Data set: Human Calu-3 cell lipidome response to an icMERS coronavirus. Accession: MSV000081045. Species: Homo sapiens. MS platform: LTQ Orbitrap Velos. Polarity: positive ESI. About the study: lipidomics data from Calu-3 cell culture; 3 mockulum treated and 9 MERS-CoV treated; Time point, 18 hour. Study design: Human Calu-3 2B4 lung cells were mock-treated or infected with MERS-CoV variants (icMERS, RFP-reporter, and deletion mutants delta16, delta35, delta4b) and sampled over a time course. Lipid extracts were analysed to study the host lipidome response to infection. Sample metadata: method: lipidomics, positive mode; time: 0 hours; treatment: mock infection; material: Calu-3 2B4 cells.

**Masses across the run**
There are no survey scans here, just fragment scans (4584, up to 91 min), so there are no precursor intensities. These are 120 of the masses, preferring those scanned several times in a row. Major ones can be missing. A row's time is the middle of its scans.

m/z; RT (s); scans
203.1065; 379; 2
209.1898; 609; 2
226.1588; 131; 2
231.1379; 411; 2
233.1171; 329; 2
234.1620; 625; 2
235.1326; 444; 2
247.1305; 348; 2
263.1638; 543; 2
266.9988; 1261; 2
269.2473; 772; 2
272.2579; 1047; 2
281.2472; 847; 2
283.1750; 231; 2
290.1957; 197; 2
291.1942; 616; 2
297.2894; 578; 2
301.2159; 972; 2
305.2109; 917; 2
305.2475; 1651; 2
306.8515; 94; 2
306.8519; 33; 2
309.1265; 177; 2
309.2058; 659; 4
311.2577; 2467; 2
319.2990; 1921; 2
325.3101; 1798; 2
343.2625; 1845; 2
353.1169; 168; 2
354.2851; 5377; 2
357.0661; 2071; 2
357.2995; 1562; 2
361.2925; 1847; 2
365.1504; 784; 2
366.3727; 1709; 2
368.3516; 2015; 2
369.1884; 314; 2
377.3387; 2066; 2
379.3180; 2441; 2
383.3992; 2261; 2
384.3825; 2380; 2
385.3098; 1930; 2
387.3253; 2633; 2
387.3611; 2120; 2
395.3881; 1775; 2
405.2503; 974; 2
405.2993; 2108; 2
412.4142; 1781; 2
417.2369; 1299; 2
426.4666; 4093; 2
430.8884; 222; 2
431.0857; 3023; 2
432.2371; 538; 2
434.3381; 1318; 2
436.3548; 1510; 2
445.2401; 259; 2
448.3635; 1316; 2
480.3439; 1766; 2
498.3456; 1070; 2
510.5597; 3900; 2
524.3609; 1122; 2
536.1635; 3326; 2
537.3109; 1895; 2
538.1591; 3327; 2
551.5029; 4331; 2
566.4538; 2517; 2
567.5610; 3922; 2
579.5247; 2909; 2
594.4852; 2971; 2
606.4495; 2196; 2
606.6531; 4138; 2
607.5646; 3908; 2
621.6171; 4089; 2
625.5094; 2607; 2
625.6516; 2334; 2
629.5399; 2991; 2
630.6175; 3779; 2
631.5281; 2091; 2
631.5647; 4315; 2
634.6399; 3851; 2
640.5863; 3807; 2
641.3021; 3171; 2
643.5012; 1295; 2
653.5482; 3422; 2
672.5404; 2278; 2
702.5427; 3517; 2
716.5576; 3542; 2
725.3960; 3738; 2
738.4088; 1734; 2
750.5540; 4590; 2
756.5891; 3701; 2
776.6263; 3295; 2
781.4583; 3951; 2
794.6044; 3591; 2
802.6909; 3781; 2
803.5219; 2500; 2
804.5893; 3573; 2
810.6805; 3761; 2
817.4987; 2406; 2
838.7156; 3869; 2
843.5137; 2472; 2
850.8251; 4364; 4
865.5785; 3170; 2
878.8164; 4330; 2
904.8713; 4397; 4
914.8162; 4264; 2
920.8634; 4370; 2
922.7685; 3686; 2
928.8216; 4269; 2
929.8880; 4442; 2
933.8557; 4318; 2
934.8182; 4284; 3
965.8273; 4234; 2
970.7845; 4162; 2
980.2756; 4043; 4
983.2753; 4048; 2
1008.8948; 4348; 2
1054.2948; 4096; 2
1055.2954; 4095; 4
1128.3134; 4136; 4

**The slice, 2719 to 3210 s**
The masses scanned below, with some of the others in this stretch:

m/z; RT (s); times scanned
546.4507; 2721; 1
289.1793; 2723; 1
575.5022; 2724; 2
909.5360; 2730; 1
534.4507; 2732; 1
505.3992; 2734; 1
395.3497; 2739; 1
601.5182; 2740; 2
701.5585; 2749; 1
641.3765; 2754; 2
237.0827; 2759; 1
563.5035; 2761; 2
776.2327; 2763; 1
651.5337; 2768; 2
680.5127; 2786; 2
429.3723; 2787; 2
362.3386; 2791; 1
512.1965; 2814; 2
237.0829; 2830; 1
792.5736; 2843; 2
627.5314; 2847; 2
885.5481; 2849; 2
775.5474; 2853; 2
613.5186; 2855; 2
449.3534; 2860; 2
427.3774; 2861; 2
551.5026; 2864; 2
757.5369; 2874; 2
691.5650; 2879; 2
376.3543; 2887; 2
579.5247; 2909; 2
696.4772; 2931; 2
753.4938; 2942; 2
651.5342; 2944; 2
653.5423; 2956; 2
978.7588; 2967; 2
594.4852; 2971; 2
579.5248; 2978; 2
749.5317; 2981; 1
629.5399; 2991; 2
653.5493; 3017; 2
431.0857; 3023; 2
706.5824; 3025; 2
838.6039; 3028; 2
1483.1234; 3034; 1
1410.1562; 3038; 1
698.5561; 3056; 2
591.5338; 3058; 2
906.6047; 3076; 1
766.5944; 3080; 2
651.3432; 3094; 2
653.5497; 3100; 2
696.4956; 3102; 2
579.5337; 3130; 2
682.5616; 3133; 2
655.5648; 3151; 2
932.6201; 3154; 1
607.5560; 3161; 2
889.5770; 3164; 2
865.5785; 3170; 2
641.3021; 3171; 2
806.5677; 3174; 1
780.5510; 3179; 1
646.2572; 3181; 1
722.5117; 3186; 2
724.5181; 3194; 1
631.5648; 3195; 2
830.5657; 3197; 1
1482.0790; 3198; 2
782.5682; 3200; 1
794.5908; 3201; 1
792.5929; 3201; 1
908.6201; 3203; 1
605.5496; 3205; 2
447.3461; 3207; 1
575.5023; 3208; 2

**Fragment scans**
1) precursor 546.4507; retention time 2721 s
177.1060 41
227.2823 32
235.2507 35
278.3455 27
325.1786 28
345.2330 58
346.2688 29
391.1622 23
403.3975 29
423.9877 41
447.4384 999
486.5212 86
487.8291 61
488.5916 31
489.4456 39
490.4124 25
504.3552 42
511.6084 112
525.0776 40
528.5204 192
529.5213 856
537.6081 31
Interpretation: Ion formula probably C34H60NO4+. A better scan would help confirm this. Some main peaks are unassigned, so the spectrum may be mixed.

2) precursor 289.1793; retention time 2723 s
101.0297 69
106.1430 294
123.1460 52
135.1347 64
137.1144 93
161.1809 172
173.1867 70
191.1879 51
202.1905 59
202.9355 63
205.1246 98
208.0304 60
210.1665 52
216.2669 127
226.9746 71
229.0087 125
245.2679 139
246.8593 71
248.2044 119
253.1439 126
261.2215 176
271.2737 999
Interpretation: Ion formula probably C18H25O3+. A better scan would help confirm this. Some main peaks are unassigned, so the spectrum may be mixed.

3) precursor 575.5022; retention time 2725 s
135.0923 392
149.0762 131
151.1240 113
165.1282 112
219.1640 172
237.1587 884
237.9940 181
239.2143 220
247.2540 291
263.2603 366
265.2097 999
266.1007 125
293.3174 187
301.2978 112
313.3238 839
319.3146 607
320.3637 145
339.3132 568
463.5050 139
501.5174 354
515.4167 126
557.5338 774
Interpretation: Ion formula C37H67O4+; adduct and structure open. A better scan would help confirm this. Some main peaks are unassigned, so the spectrum may be mixed.

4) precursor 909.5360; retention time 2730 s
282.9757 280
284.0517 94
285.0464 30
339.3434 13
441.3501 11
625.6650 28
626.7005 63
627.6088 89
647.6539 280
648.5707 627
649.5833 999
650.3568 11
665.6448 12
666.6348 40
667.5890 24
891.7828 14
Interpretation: Ion formula probably C47H81NaO13P+. The selected precursor is its M+2 isotope peak.

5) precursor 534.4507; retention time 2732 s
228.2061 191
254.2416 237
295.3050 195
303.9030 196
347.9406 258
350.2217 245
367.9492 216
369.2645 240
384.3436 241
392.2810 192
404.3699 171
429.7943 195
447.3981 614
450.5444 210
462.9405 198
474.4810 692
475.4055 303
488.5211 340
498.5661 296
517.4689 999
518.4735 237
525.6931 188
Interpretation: Ion formula probably C33H60NO4+. A better scan would help confirm this. Some main peaks are unassigned, so the spectrum may be mixed.

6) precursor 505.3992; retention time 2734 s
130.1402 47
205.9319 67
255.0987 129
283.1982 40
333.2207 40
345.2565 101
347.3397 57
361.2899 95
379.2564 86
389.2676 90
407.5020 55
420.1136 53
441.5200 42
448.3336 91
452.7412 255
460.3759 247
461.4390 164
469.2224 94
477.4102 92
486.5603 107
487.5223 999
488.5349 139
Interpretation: Ion formula probably C30H53N2O4+. A better scan would help confirm this. Some main peaks are unassigned, so the spectrum may be mixed.

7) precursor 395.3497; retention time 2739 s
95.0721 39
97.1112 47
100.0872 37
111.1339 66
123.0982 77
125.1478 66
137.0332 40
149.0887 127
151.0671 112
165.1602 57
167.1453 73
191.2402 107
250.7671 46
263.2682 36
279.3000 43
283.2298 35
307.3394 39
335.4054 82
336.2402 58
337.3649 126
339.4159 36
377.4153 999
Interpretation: Ion formula probably C25H47O3+. A better scan would help confirm this. Some main peaks are unassigned, so the spectrum may be mixed.

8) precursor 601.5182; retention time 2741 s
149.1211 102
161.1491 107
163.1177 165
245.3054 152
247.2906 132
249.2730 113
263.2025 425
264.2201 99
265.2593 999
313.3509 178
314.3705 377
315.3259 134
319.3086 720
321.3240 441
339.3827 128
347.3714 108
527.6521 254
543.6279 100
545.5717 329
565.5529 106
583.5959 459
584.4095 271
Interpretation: Ion formula C39H69O4+; adduct and structure open. A better scan would help confirm this. Some main peaks are unassigned, so the spectrum may be mixed.

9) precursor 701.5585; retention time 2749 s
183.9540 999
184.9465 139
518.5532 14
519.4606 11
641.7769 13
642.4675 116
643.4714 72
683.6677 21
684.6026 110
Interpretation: Ion formula probably C39H78N2O6P+.

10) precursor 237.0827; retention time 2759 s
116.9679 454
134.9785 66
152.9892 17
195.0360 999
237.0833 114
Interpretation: Likely inorganic or metal-containing ion.

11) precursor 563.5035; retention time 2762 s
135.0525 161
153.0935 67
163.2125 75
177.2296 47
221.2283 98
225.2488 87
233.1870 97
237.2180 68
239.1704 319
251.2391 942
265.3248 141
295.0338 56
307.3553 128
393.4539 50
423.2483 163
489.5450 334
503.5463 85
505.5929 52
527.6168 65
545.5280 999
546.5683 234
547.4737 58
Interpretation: Ion formula C36H67O4+; adduct and structure open. A better scan would help confirm this.

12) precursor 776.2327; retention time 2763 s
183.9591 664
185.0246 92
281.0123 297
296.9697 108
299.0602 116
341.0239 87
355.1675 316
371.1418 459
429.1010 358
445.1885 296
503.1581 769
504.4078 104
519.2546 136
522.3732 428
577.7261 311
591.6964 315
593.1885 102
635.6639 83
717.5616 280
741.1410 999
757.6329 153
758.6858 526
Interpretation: Likely siloxane background ion. A better scan would help confirm this.

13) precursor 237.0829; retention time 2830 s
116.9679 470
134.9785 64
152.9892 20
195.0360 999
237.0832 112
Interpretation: Likely inorganic or metal-containing ion.

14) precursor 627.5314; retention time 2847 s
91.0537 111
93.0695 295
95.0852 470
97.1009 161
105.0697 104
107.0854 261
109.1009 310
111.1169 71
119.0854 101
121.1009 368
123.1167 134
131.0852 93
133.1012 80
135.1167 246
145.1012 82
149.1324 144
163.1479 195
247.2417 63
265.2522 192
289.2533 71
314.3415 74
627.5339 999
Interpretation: C41H71O4+; most likely C41H72O5 as [M+H-H2O]+. No structure assigned. Class: Glycerolipids.
Peak formulas, by exact mass:
- 627.5339: C41H71O4+ (precursor)
- 289.2533: C20H33O+
- 265.2522: C18H33O+
- 247.2417: C18H31+
- 163.1479: C12H19+
- 149.1324: C11H17+
- 145.1012: C11H13+
- 135.1167: C10H15+
- 133.1012: C10H13+
- 131.0852: C10H11+
- 123.1167: C9H15+
- 121.1009: C9H13+
- 119.0854: C9H11+
- 111.1169: C8H15+
- 109.1009: C8H13+
- 107.0854: C8H11+
- 105.0697: C8H9+
- 97.1009: C7H13+
- 95.0852: C7H11+
- 93.0695: C7H9+
- 91.0537: C7H7+

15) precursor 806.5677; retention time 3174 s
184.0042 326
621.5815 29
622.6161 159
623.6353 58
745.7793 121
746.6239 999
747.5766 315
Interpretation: Ion formula probably C46H81NO8P+. Some main peaks are unassigned, so the spectrum may be mixed.

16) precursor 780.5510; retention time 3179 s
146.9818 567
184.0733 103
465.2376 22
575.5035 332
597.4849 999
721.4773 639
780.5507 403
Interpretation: C42H80NNaO8P+; most likely C42H80NO8P as [M+Na]+. No structure assigned. Class: Glycerophospholipids.
Peak formulas, by exact mass:
- 780.5507: C42H80NNaO8P+ (precursor)
- 721.4773: C39H71NaO8P+ loss of C3H9N
- 575.5035: C37H67O4+
- 146.9818: C2H5NaO4P+

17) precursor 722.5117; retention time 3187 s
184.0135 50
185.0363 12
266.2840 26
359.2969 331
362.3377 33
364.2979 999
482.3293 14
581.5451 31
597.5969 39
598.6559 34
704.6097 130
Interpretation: Ion formula C41H73NO7P+; adduct and structure open. Class: Glycerophospholipids. A better scan would help confirm this.
Peak formulas, by exact mass:
- 364.2979: C19H43NO3P+

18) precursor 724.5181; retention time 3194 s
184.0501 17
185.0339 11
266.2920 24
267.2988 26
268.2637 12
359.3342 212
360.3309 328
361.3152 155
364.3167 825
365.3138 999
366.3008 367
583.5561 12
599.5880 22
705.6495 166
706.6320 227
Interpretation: Ion formula probably C41H73NO7P+. The selected precursor is its M+2 isotope peak.

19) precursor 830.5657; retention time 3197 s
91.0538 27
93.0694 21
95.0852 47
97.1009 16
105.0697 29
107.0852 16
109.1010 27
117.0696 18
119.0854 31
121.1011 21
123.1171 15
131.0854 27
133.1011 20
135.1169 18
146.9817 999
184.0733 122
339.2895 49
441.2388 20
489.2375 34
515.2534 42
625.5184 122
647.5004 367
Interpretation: C46H82NNaO8P+; most likely C46H82NO8P as [M+Na]+. No structure assigned. Class: Glycerophospholipids.
Peak formulas, by exact mass:
- 515.2534: C27H41NaO6P+
- 339.2895: C21H39O3+
- 146.9817: C2H5NaO4P+
- 95.0852: C7H11+

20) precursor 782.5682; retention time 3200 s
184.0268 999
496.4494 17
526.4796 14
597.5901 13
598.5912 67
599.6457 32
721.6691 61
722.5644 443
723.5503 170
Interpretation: Ion formula probably C44H81NO8P+.

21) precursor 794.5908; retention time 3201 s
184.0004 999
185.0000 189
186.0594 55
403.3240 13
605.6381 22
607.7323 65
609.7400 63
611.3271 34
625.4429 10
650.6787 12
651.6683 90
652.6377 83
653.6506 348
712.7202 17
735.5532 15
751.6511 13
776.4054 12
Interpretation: Ion formula probably C42H85NO10P+. A better scan would help confirm this.
Peak formulas, by exact mass:
- 185.0000: C7H6O4P+
- 184.0004: C3H7NO6P+

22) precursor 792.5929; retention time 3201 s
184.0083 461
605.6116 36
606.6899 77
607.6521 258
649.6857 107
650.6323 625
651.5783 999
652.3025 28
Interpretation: Ion formula probably C46H83NO7P+. A better scan would help confirm this.

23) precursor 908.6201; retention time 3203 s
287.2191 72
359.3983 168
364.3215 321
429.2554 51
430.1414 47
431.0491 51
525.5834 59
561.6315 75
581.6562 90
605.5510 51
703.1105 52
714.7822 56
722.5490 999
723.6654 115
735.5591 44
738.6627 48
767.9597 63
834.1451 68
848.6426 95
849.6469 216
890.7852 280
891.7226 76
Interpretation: Ion formula probably C47H91NO13P+. A better scan would help confirm this.
Peak formulas, by exact mass:
- 738.6627: C45H88NO6+
- 722.5490: C46H74O6+•
- 605.5510: C39H73O4+
- 561.6315: C40H81+
- 430.1414: C22H25NO6P+
- 429.2554: C26H38O3P+
- 364.3215: C23H42NO2+

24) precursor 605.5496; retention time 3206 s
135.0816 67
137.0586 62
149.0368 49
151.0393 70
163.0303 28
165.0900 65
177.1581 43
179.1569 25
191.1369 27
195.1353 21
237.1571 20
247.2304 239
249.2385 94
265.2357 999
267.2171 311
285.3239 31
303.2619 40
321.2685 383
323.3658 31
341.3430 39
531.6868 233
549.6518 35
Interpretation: Ion formula C39H73O4+; adduct and structure open. A better scan would help confirm this. Some main peaks are unassigned, so the spectrum may be mixed.

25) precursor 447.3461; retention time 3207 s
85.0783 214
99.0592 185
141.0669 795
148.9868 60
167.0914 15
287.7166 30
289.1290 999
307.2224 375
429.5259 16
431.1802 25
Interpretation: Ion formula probably C28H47O4+. A better scan would help confirm this. Some main peaks are unassigned, so the spectrum may be mixed.

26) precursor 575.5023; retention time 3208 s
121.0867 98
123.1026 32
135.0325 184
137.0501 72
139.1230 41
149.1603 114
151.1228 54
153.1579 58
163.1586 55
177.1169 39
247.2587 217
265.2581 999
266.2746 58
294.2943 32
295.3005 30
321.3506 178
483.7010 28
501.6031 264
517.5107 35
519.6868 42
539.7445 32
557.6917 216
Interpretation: Ion formula probably C37H67O4+. A better scan would help confirm this. Some main peaks are unassigned, so the spectrum may be mixed.

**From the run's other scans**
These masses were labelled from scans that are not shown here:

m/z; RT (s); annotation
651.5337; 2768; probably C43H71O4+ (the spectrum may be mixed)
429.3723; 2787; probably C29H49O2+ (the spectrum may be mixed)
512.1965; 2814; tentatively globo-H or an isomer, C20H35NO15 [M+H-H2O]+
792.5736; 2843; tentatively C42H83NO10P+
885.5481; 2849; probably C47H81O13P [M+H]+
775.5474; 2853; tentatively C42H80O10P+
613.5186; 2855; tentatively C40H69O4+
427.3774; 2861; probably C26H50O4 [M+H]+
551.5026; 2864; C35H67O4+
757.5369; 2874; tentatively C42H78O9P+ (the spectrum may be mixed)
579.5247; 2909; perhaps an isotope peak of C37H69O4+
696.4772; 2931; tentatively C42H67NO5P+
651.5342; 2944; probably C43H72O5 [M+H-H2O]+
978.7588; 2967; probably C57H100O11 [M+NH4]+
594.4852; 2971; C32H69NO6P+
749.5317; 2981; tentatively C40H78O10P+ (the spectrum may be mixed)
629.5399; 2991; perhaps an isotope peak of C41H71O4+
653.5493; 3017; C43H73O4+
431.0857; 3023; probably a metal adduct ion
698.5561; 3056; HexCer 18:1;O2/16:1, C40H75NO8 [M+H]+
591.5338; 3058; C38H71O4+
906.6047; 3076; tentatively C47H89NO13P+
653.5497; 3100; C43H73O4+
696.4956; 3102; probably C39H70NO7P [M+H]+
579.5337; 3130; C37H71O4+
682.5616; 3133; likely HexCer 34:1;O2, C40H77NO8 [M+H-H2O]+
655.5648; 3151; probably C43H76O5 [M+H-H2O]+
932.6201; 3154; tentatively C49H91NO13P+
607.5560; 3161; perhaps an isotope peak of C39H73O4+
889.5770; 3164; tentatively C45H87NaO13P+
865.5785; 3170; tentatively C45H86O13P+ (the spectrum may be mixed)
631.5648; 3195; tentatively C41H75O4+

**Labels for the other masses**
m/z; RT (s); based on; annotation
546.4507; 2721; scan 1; tentatively C34H60NO4+ (the spectrum may be mixed)
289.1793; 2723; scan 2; tentatively C18H25O3+ (the spectrum may be mixed)
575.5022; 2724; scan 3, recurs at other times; probably C37H67O4+ (the spectrum may be mixed) (perhaps background, or a peak's tail)
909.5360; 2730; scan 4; perhaps an isotope peak of C47H81NaO13P+
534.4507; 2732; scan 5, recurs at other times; tentatively C33H60NO4+ (the spectrum may be mixed) (perhaps background, or a peak's tail)
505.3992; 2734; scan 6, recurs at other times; tentatively C30H53N2O4+ (the spectrum may be mixed) (perhaps background, or a peak's tail)
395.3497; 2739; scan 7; tentatively C25H47O3+ (the spectrum may be mixed)
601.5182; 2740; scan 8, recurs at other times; probably C39H69O4+ (the spectrum may be mixed) (perhaps background, or a peak's tail)
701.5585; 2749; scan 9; tentatively C39H78N2O6P+
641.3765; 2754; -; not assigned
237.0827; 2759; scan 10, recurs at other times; probably an inorganic or metal-containing ion (perhaps background, or a peak's tail)
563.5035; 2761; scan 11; probably C36H67O4+
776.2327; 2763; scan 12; probably a siloxane background ion
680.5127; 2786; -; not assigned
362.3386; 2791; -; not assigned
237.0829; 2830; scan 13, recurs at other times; probably an inorganic or metal-containing ion (perhaps background, or a peak's tail)
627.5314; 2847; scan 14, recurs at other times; probably C41H72O5 [M+H-H2O]+ (perhaps background, or a peak's tail)
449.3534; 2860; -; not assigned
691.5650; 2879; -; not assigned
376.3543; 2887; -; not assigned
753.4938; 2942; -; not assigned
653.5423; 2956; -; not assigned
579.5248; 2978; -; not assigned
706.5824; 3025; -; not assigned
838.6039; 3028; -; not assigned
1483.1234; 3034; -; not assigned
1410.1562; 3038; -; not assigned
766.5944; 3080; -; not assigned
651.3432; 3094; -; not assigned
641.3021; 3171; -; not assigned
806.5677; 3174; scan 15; tentatively C46H81NO8P+ (the spectrum may be mixed)
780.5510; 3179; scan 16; probably C42H80NO8P [M+Na]+
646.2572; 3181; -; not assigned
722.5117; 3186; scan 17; probably C41H73NO7P+
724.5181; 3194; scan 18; perhaps an isotope peak of C41H73NO7P+
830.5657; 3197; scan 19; probably C46H82NO8P [M+Na]+
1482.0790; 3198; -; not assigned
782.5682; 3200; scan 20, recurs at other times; tentatively C44H81NO8P+ (perhaps background, or a peak's tail)
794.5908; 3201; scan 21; tentatively C42H85NO10P+
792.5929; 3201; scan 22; tentatively C46H83NO7P+
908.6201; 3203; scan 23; tentatively C47H91NO13P+
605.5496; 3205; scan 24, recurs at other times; probably C39H73O4+ (the spectrum may be mixed) (perhaps background, or a peak's tail)
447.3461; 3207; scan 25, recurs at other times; tentatively C28H47O4+ (the spectrum may be mixed) (perhaps background, or a peak's tail)
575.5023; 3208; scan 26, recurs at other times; tentatively C37H67O4+ (the spectrum may be mixed) (perhaps background, or a peak's tail)